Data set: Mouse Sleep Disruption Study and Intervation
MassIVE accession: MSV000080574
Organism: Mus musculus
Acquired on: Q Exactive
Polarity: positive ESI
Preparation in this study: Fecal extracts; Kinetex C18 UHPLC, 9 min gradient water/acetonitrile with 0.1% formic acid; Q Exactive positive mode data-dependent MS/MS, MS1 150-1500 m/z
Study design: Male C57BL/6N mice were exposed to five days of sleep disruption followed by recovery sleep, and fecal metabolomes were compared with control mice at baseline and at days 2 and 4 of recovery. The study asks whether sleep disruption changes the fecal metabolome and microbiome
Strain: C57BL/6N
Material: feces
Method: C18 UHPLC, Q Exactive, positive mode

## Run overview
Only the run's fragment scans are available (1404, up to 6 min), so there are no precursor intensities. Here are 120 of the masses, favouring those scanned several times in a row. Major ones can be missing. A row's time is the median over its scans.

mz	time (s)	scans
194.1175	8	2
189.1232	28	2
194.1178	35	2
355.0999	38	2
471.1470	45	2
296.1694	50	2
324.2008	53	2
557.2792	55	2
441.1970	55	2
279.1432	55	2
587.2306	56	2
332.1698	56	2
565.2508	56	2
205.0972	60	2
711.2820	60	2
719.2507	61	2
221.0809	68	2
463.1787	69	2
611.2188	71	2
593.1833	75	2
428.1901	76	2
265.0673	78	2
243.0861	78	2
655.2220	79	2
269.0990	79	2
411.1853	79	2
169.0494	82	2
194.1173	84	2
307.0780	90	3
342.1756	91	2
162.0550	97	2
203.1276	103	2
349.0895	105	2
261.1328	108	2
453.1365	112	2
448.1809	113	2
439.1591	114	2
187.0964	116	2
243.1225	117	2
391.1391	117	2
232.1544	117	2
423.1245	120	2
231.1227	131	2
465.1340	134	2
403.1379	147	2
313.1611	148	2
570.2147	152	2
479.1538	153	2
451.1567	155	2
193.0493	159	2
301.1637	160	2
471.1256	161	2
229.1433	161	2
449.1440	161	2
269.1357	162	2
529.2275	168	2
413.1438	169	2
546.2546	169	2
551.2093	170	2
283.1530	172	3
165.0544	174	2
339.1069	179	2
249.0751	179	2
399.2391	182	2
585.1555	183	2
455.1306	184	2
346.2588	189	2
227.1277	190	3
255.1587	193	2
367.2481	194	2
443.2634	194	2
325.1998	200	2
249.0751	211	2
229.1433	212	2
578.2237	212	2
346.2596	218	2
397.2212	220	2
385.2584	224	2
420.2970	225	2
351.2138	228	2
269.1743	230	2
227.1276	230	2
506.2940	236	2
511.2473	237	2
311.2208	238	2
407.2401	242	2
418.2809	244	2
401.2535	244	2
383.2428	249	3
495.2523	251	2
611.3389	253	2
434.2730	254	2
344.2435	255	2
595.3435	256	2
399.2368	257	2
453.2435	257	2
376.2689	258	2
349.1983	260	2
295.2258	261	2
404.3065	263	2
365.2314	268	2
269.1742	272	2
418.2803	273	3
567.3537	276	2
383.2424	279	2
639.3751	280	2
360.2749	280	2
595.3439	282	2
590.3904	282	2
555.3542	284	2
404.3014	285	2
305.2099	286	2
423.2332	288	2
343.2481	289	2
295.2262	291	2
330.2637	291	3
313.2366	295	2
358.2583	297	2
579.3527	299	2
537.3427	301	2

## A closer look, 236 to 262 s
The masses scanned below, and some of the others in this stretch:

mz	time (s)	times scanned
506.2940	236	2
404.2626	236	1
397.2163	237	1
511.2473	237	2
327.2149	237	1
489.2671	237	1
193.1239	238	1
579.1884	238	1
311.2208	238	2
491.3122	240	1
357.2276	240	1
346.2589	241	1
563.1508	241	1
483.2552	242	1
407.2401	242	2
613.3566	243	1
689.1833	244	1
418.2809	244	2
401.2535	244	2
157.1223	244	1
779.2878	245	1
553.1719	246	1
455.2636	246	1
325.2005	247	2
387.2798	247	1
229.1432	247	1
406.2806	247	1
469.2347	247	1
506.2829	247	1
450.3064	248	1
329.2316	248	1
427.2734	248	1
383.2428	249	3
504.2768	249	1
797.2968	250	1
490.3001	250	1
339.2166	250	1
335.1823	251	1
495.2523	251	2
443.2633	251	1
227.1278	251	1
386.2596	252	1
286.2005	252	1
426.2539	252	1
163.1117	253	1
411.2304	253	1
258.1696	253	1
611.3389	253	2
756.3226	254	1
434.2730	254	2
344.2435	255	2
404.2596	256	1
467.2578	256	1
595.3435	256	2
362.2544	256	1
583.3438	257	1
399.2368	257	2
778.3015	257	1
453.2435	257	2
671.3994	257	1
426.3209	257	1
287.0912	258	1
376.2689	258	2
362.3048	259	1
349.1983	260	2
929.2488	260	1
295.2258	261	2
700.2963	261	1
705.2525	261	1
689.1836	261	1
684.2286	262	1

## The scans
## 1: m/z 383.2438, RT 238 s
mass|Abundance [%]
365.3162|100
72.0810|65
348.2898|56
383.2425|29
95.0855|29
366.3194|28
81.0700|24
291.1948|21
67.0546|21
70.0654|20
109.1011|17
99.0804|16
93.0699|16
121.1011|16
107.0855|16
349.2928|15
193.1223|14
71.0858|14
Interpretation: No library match. No formula scored well. Small ions: 121.1011 C9H13+, 109.1011 C8H13+, 107.0855 C8H11+, 95.0855 C7H11+, 93.0699 C7H9+, 81.0700 C6H9+, 72.0810 C4H10N+, 71.0858 C5H11+, 70.0654 C4H8N+, 67.0546 C5H7+.

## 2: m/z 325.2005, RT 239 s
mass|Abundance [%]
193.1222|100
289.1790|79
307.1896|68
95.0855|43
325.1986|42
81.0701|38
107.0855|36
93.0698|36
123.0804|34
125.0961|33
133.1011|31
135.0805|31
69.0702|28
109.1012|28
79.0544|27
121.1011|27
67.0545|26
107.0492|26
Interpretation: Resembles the [M+H-2H2O]+ spectrum of FA 18:2;O3 (m/z 293.2111); the precursor differs by +O2. That gives C18H29O5+. Probably two more oxygens; the site is not known. The link is tentative.
Peak assignments:
- 325.1986 C18H29O5+ precursor
- 307.1896 C18H27O4+ (loss of H2O)
- 289.1790 C18H25O3+ (loss of 2 H2O)
- 193.1222 C12H17O2+ (loss of C6H12O3)
- 135.0805 C9H11O+ (loss of C9H18O4)
- 133.1011 C10H13+ (loss of C8H16O5)
- 125.0961 C8H13O+
- 123.0804 C8H11O+
- 121.1011 C9H13+
- 109.1012 C8H13+
- 107.0855 C8H11+
- 107.0492 C7H7O+
- 95.0855 C7H11+
- 93.0698 C7H9+
- 81.0701 C6H9+
- 79.0544 C6H7+
- 69.0702 C5H9+
- 67.0545 C5H7+

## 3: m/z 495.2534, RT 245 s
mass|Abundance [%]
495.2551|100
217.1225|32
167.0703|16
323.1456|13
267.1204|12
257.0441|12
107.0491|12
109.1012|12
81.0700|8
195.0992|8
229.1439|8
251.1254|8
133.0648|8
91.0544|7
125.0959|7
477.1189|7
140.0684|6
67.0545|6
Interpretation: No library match. No formula scored well. Small ions: 109.1012 C8H13+, 91.0544 C7H7+, 81.0700 C6H9+, 67.0545 C5H7+.

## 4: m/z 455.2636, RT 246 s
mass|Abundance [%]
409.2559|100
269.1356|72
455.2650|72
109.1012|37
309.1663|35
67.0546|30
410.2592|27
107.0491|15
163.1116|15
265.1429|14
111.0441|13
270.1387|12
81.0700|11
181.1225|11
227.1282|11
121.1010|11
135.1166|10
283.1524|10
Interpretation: Ion formula probably C24H39O8+. This spectrum alone may not be enough to confirm it.

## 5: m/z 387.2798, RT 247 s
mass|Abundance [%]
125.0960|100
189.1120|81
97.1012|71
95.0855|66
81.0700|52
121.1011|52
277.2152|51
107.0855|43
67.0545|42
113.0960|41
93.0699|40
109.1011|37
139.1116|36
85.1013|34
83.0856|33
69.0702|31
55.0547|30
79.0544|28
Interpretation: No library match. No formula scored well. Small ions: 121.1011 C9H13+, 109.1011 C8H13+, 107.0855 C8H11+, 97.1012 C7H13+, 95.0855 C7H11+, 93.0699 C7H9+, 85.1013 C6H13+, 83.0856 C6H11+, 81.0700 C6H9+, 79.0544 C6H7+, 69.0702 C5H9+, 67.0545 C5H7+, 55.0547 C4H7+.

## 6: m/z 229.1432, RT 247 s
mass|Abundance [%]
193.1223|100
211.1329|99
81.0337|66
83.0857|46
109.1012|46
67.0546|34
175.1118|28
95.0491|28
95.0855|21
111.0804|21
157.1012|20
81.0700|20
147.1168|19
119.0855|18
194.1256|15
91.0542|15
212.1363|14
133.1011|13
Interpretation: Ion formula C12H21O4+; adduct and structure open.
Peak assignments:
- 211.1329 C12H19O3+ (loss of H2O)
- 193.1223 C12H17O2+ (loss of 2 H2O)
- 175.1118 C12H15O+ (loss of 3 H2O)
- 157.1012 C12H13+
- 147.1168 C11H15+
- 133.1011 C10H13+
- 119.0855 C9H11+
- 111.0804 C7H11O+ (loss of C5H10O3)
- 109.1012 C8H13+ (loss of C4H8O4)
- 95.0855 C7H11+ (loss of C5H10O4)
- 95.0491 C6H7O+ (loss of C6H14O3)
- 91.0542 C7H7+
- 83.0857 C6H11+ (loss of C6H10O4)
- 81.0700 C6H9+ (loss of C6H12O4)
- 81.0337 C5H5O+ (loss of C7H16O3)
- 67.0546 C5H7+ (loss of C7H14O4)

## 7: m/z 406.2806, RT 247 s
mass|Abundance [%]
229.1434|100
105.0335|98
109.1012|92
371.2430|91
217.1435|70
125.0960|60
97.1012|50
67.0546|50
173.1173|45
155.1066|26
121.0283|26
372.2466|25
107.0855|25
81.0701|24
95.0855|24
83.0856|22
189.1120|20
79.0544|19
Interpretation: Ion formula probably C20H40NO7+. This spectrum alone may not be enough to confirm it.
Peak assignments:
- 371.2430 C20H35O6+ (loss of H2O + NH3)
- 229.1434 C12H21O4+ (loss of C8H19NO3)
- 217.1435 C11H21O4+ (loss of C9H19NO3)
- 189.1120 C9H17O4+
- 173.1173 C9H17O3+
- 155.1066 C9H15O2+
- 125.0960 C8H13O+
- 121.0283 C7H5O2+
- 109.1012 C8H13+
- 107.0855 C8H11+
- 105.0335 C7H5O+
- 97.1012 C7H13+
- 95.0855 C7H11+
- 83.0856 C6H11+
- 81.0701 C6H9+
- 79.0544 C6H7+
- 67.0546 C5H7+

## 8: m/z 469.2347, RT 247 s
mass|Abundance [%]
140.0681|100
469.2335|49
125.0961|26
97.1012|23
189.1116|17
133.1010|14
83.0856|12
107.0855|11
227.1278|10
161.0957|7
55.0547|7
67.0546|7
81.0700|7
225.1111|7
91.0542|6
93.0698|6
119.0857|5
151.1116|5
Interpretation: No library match. No formula scored well. Small ions: 133.1010 C10H13+, 119.0857 C9H11+, 107.0855 C8H11+, 97.1012 C7H13+, 93.0698 C7H9+, 91.0542 C7H7+, 83.0856 C6H11+, 81.0700 C6H9+, 67.0546 C5H7+, 55.0547 C4H7+.

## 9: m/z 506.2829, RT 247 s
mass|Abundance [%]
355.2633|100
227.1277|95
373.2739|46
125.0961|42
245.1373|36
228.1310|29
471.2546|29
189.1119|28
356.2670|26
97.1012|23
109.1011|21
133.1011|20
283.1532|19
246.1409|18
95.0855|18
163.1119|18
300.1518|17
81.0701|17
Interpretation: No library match. No formula scored well. Small ions: 163.1119 C11H15O+, 133.1011 C10H13+, 109.1011 C8H13+, 97.1012 C7H13+, 95.0855 C7H11+, 81.0701 C6H9+.

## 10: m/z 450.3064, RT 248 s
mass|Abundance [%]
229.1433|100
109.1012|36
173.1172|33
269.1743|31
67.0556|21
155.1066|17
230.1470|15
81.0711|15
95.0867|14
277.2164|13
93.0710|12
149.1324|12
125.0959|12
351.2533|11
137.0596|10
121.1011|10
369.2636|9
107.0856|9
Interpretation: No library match. No formula scored well. Small ions: 149.1324 C11H17+, 121.1011 C9H13+, 109.1012 C8H13+, 107.0856 C8H11+.

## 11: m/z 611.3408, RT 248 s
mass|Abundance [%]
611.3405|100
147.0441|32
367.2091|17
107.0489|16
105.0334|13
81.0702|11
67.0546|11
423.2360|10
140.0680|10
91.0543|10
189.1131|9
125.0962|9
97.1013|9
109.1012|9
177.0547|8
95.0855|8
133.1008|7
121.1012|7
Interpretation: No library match. No formula scored well. Small ions: 133.1008 C10H13+, 125.0962 C8H13O+, 121.1012 C9H13+, 109.1012 C8H13+, 97.1013 C7H13+, 95.0855 C7H11+, 91.0543 C7H7+, 81.0702 C6H9+, 67.0546 C5H7+.

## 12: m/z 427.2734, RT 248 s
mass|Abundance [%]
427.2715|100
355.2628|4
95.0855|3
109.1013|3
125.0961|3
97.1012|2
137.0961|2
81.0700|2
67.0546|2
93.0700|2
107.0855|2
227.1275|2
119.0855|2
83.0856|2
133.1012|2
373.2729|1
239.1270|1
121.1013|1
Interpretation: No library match. No formula scored well. Small ions: 133.1012 C10H13+, 121.1013 C9H13+, 119.0855 C9H11+, 109.1013 C8H13+, 107.0855 C8H11+, 97.1012 C7H13+, 95.0855 C7H11+, 93.0700 C7H9+, 83.0856 C6H11+, 81.0700 C6H9+, 67.0546 C5H7+.

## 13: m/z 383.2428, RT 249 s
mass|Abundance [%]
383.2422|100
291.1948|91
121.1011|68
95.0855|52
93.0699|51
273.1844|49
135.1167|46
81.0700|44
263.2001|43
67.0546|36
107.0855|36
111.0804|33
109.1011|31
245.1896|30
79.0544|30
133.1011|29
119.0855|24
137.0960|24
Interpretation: Ion formula probably C21H35O6+.
Peak assignments:
- 383.2422 C21H35O6+ precursor
- 291.1948 C18H27O3+ (loss of C3H8O3)
- 273.1844 C18H25O2+
- 263.2001 C17H27O2+ (loss of C4H8O4)
- 245.1896 C17H25O+ (loss of C4H10O5)
- 137.0960 C9H13O+
- 135.1167 C10H15+
- 133.1011 C10H13+
- 121.1011 C9H13+
- 119.0855 C9H11+
- 111.0804 C7H11O+
- 109.1011 C8H13+
- 107.0855 C8H11+
- 95.0855 C7H11+
- 93.0699 C7H9+
- 81.0700 C6H9+
- 79.0544 C6H7+
- 67.0546 C5H7+

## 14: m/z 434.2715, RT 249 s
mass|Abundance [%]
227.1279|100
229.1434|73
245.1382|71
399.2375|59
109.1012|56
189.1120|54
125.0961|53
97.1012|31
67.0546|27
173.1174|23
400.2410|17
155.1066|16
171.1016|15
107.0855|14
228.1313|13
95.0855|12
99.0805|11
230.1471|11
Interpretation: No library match. No formula scored well. Small ions: 173.1174 C9H17O3+, 109.1012 C8H13+, 107.0855 C8H11+, 97.1012 C7H13+, 95.0855 C7H11+, 67.0546 C5H7+.

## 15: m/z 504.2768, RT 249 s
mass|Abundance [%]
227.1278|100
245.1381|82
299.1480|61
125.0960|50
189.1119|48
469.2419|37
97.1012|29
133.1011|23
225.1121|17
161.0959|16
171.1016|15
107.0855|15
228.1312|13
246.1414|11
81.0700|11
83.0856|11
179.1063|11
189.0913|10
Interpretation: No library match. Ranked ion formulas (unconfirmed): C28H42NO5S+, score 0.34. Mass differences fit H2O + NH3 to 469.2419. Small ions: 133.1011 C10H13+, 107.0855 C8H11+, 97.1012 C7H13+, 83.0856 C6H11+, 81.0700 C6H9+.

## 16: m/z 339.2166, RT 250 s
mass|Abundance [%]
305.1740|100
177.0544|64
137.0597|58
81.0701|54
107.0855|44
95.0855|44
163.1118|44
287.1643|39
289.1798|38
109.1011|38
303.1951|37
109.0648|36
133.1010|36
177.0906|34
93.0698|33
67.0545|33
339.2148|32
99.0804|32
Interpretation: Ion C19H31O5+, likely [M+H]+ of C19H30O5; structure open.
Peak assignments:
- 339.2148 C19H31O5+ precursor
- 305.1740 C18H25O4+
- 303.1951 C19H27O3+ (loss of 2 H2O)
- 289.1798 C18H25O3+
- 287.1643 C18H23O3+
- 177.0906 C11H13O2+ (loss of C8H18O3)
- 177.0544 C10H9O3+
- 163.1118 C11H15O+ (loss of C8H16O4)
- 137.0597 C8H9O2+
- 133.1010 C10H13+
- 109.1011 C8H13+
- 109.0648 C7H9O+
- 107.0855 C8H11+
- 99.0804 C6H11O+
- 95.0855 C7H11+
- 93.0698 C7H9+
- 81.0701 C6H9+
- 67.0545 C5H7+

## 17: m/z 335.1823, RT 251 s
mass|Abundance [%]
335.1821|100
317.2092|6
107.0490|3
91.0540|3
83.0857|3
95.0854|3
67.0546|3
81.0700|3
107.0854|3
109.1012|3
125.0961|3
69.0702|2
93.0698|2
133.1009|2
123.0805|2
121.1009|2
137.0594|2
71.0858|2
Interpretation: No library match. No formula scored well. Small ions: 133.1009 C10H13+, 121.1009 C9H13+, 109.1012 C8H13+, 107.0854 C8H11+, 95.0854 C7H11+, 93.0698 C7H9+, 91.0540 C7H7+, 83.0857 C6H11+, 81.0700 C6H9+, 71.0858 C5H11+, 69.0702 C5H9+, 67.0546 C5H7+.

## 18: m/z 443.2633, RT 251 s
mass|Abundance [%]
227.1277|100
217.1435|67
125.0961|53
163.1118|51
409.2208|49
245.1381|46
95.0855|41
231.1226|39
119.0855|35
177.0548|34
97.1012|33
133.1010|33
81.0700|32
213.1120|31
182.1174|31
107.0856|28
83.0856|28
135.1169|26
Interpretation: Ion C23H39O8+, likely [M+H]+ of C23H38O8; structure open.
Peak assignments:
- 409.2208 C22H33O7+
- 245.1381 C12H21O5+ (loss of C11H18O3)
- 231.1226 C11H19O5+
- 227.1277 C12H19O4+
- 217.1435 C11H21O4+
- 213.1120 C11H17O4+
- 177.0548 C10H9O3+
- 163.1118 C11H15O+
- 135.1169 C10H15+
- 133.1010 C10H13+
- 125.0961 C8H13O+
- 119.0855 C9H11+
- 107.0856 C8H11+
- 97.1012 C7H13+
- 95.0855 C7H11+
- 83.0856 C6H11+
- 81.0700 C6H9+

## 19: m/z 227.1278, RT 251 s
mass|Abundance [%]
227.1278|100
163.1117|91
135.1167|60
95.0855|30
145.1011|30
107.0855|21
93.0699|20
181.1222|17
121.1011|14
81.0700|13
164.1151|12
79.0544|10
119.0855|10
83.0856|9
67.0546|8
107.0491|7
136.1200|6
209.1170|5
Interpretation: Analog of Dodecanedioic acid (O=C(O)CCCCCCCCCCC(=O)O); mass difference -4.0313, -H4. Likely C12H18O4, observed as [M+H]+. The formula is firmer than the structure.
Peak assignments:
- 227.1278 C12H19O4+ precursor
- 209.1170 C12H17O3+ (loss of H2O)
- 181.1222 C11H17O2+ (loss of CH2O2)
- 163.1117 C11H15O+ (loss of CH2O2 + H2O)
- 145.1011 C11H13+
- 135.1167 C10H15+ (loss of C2H4O4)
- 121.1011 C9H13+ (loss of C3H6O4)
- 119.0855 C9H11+ (loss of C3H8O4)
- 107.0855 C8H11+ (loss of C4H8O4)
- 107.0491 C7H7O+ (loss of C5H12O3)
- 95.0855 C7H11+ (loss of C5H8O4)
- 93.0699 C7H9+ (loss of C5H10O4)
- 83.0856 C6H11+ (loss of C6H8O4)
- 81.0700 C6H9+ (loss of C6H10O4)
- 79.0544 C6H7+ (loss of C6H12O4)
- 67.0546 C5H7+ (loss of C7H12O4)

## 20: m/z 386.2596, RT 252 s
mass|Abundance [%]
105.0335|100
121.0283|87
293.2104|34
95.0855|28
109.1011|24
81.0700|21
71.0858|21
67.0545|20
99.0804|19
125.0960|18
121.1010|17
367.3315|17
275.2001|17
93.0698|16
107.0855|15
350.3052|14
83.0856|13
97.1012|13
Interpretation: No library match. No formula scored well. Small ions: 121.1010 C9H13+, 109.1011 C8H13+, 107.0855 C8H11+, 97.1012 C7H13+, 95.0855 C7H11+, 93.0698 C7H9+, 83.0856 C6H11+, 81.0700 C6H9+, 71.0858 C5H11+, 67.0545 C5H7+.

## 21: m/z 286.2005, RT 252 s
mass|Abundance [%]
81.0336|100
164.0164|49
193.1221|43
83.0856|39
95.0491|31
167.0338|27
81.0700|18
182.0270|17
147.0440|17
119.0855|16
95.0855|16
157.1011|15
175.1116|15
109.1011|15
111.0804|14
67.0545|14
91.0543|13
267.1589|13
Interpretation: Ion C15H28NO4+, likely [M+NH4]+ of C15H24O4; structure open.
Peak assignments:
- 193.1221 C12H17O2+
- 175.1116 C12H15O+
- 157.1011 C12H13+
- 147.0440 C9H7O2+
- 119.0855 C9H11+
- 111.0804 C7H11O+ (loss of C8H17NO3)
- 109.1011 C8H13+ (loss of C7H15NO4)
- 95.0855 C7H11+ (loss of C8H17NO4)
- 95.0491 C6H7O+ (loss of C9H21NO3)
- 91.0543 C7H7+
- 83.0856 C6H11+
- 81.0700 C6H9+
- 81.0336 C5H5O+
- 67.0545 C5H7+

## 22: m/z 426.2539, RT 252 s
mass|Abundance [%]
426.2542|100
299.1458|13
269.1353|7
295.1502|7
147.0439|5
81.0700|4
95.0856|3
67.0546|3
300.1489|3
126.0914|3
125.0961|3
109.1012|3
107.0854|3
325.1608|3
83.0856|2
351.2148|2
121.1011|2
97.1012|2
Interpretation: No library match. No formula scored well. Small ions: 126.0914 C7H12NO+, 121.1011 C9H13+, 109.1012 C8H13+, 107.0854 C8H11+, 97.1012 C7H13+, 95.0856 C7H11+, 83.0856 C6H11+, 81.0700 C6H9+, 67.0546 C5H7+.

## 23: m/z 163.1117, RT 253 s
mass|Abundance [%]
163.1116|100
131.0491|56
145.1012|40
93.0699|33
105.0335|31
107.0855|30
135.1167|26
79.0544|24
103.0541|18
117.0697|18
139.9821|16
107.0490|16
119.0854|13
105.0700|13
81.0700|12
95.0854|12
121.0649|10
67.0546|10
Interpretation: Ion formula C11H15O+; adduct and structure open.
Peak assignments:
- 163.1116 C11H15O+ precursor
- 145.1012 C11H13+ (loss of H2O)
- 135.1167 C10H15+ (loss of CO)
- 121.0649 C8H9O+ (loss of C3H6)
- 119.0854 C9H11+ (loss of C2H4O)
- 117.0697 C9H9+ (loss of C2H6O)
- 107.0855 C8H11+ (loss of C3H4O)
- 107.0490 C7H7O+ (loss of C4H8)
- 105.0700 C8H9+ (loss of C3H6O)
- 105.0335 C7H5O+ (loss of C4H10)
- 103.0541 C8H7+ (loss of C3H8O)
- 95.0854 C7H11+ (loss of C4H4O)
- 93.0699 C7H9+ (loss of C4H6O)
- 81.0700 C6H9+ (loss of C5H6O)
- 79.0544 C6H7+ (loss of C5H8O)
- 67.0546 C5H7+ (loss of C6H8O)

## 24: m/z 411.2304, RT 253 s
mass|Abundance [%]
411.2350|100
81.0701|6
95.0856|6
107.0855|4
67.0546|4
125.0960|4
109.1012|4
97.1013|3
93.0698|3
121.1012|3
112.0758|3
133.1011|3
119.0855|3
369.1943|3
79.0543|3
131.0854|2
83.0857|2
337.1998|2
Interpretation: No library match. Ranked ion formulas (unconfirmed): C21H35N2O4S+, score 0.22. Small ions: 133.1011 C10H13+, 131.0854 C10H11+, 121.1012 C9H13+, 119.0855 C9H11+, 112.0758 C6H10NO+, 109.1012 C8H13+, 107.0855 C8H11+, 97.1013 C7H13+, 95.0856 C7H11+, 93.0698 C7H9+, 83.0857 C6H11+, 81.0701 C6H9+, 79.0543 C6H7+, 67.0546 C5H7+.

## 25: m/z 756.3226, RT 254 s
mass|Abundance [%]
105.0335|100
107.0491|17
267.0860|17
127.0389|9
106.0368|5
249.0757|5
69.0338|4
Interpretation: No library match. Ranked ion formulas (unconfirmed): C39H50NO14+, score 0.25.

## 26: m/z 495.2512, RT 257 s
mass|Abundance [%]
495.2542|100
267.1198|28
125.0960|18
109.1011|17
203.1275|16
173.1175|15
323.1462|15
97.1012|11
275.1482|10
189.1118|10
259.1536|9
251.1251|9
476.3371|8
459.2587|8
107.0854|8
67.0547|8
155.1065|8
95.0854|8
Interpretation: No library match. No formula scored well. Small ions: 173.1175 C9H17O3+, 109.1011 C8H13+, 107.0854 C8H11+, 97.1012 C7H13+, 95.0854 C7H11+, 67.0547 C5H7+.

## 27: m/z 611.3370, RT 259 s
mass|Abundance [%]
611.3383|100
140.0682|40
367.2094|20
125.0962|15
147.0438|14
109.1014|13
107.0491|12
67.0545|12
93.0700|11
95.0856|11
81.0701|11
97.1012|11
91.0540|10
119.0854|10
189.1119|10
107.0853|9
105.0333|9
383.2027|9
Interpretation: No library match. No formula scored well. Small ions: 125.0962 C8H13O+, 119.0854 C9H11+, 109.1014 C8H13+, 107.0853 C8H11+, 97.1012 C7H13+, 95.0856 C7H11+, 93.0700 C7H9+, 91.0540 C7H7+, 81.0701 C6H9+, 67.0545 C5H7+.

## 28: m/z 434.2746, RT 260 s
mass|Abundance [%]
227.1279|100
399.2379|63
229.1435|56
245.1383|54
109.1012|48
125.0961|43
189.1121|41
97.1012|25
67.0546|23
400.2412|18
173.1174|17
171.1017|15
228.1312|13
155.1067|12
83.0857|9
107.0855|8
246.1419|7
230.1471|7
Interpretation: Ion C21H40NO8+, likely [M+NH4]+ of C21H36O8; structure open.
Peak assignments:
- 399.2379 C21H35O7+ (loss of H2O + NH3)
- 245.1383 C12H21O5+ (loss of C9H19NO3)
- 229.1435 C12H21O4+
- 227.1279 C12H19O4+
- 189.1121 C9H17O4+
- 173.1174 C9H17O3+
- 171.1017 C9H15O3+
- 155.1067 C9H15O2+
- 125.0961 C8H13O+
- 109.1012 C8H13+
- 107.0855 C8H11+
- 97.1012 C7H13+
- 83.0857 C6H11+
- 67.0546 C5H7+

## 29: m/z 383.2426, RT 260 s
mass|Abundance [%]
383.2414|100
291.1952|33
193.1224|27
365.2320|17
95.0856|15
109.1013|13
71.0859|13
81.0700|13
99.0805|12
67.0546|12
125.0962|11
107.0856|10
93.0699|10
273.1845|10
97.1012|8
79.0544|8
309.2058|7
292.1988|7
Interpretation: Ion formula probably C19H36NaO6+. This ion alone may not settle the call.
Peak assignments:
- 383.2414 C19H36NaO6+ precursor
- 309.2058 C18H29O4+
- 291.1952 C18H27O3+
- 273.1845 C18H25O2+
- 193.1224 C12H17O2+
- 125.0962 C8H13O+
- 109.1013 C8H13+
- 107.0856 C8H11+
- 99.0805 C6H11O+
- 97.1012 C7H13+
- 95.0856 C7H11+
- 93.0699 C7H9+
- 81.0700 C6H9+
- 79.0544 C6H7+
- 71.0859 C5H11+
- 67.0546 C5H7+

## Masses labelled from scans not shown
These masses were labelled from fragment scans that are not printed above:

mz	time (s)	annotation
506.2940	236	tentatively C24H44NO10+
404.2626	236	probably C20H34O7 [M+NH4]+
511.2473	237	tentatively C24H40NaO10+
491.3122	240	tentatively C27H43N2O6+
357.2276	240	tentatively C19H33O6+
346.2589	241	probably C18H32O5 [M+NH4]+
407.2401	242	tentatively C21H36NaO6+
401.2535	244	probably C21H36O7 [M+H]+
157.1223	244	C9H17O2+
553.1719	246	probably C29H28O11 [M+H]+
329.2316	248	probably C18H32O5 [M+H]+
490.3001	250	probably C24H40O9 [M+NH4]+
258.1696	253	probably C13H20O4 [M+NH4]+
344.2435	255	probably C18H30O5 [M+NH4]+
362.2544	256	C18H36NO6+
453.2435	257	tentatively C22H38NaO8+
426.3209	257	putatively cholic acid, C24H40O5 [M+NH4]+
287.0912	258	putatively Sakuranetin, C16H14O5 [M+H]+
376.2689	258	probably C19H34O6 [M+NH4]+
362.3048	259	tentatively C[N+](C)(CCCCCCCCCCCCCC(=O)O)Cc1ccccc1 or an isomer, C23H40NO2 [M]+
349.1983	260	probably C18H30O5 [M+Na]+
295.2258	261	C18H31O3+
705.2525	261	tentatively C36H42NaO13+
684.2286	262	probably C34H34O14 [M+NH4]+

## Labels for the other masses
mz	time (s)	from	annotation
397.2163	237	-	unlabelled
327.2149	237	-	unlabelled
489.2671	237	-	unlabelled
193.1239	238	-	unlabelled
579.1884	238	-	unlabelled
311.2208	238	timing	probably [M+H-H2O]+ of the molecule that gives 346.2589 (C18H32O5)
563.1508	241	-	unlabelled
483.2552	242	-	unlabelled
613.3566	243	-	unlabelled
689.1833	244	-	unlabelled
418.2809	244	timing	probably [M+NH4]+ of the molecule that gives 401.2535 (C21H36O7)
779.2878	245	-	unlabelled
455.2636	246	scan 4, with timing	probably [M+H-H2O]+ of the molecule that gives 490.3001 (C24H40O9)
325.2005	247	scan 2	C18H29O5+
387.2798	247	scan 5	unlabelled
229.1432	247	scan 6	C12H21O4+
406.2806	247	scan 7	tentatively C20H40NO7+
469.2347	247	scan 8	unlabelled
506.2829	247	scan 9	unlabelled
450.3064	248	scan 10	unlabelled
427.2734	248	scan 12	unlabelled
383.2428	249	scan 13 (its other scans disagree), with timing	probably [M+H-H2O]+ of the molecule that gives 401.2535 (C21H36O7)
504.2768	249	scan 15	unlabelled
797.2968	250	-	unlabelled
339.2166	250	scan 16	probably C19H30O5 [M+H]+
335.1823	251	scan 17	unlabelled
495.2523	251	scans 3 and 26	unlabelled
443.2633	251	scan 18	probably C23H38O8 [M+H]+
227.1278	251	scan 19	probably C12H18O4 [M+H]+
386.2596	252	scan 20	unlabelled
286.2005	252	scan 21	probably C15H24O4 [M+NH4]+
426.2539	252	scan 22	unlabelled
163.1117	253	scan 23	C11H15O+
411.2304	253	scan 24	unlabelled
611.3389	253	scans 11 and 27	unlabelled
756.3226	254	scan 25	unlabelled
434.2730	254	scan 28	probably C21H36O8 [M+NH4]+
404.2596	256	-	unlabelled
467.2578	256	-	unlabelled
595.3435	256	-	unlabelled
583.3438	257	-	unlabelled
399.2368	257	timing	probably [M+H-H2O]+ of the molecule that gives 434.2730 (C21H36O8)
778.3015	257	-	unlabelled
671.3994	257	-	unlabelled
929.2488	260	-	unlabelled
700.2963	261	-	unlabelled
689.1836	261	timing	probably [M+Na]+ of the molecule that gives 684.2286 (C34H34O14)

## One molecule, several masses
- At 241 s, 2 masses probably come from one molecule, C18H32O5: 346.2589 [M+NH4]+ and 311.2208 [M+H-H2O]+.
- At 244 s, 3 masses probably come from one molecule, C21H36O7: 401.2535 [M+H]+, 418.2809 [M+NH4]+ and 383.2428 [M+H-H2O]+.
- At 250 s, 2 masses probably come from one molecule, C24H40O9: 490.3001 [M+NH4]+ and 455.2636 [M+H-H2O]+.
- At 254 s, 2 masses probably come from one molecule, C21H36O8: 434.2730 [M+NH4]+ and 399.2368 [M+H-H2O]+.
- At 262 s, 2 masses probably come from one molecule, C34H34O14: 684.2286 [M+NH4]+ and 689.1836 [M+Na]+.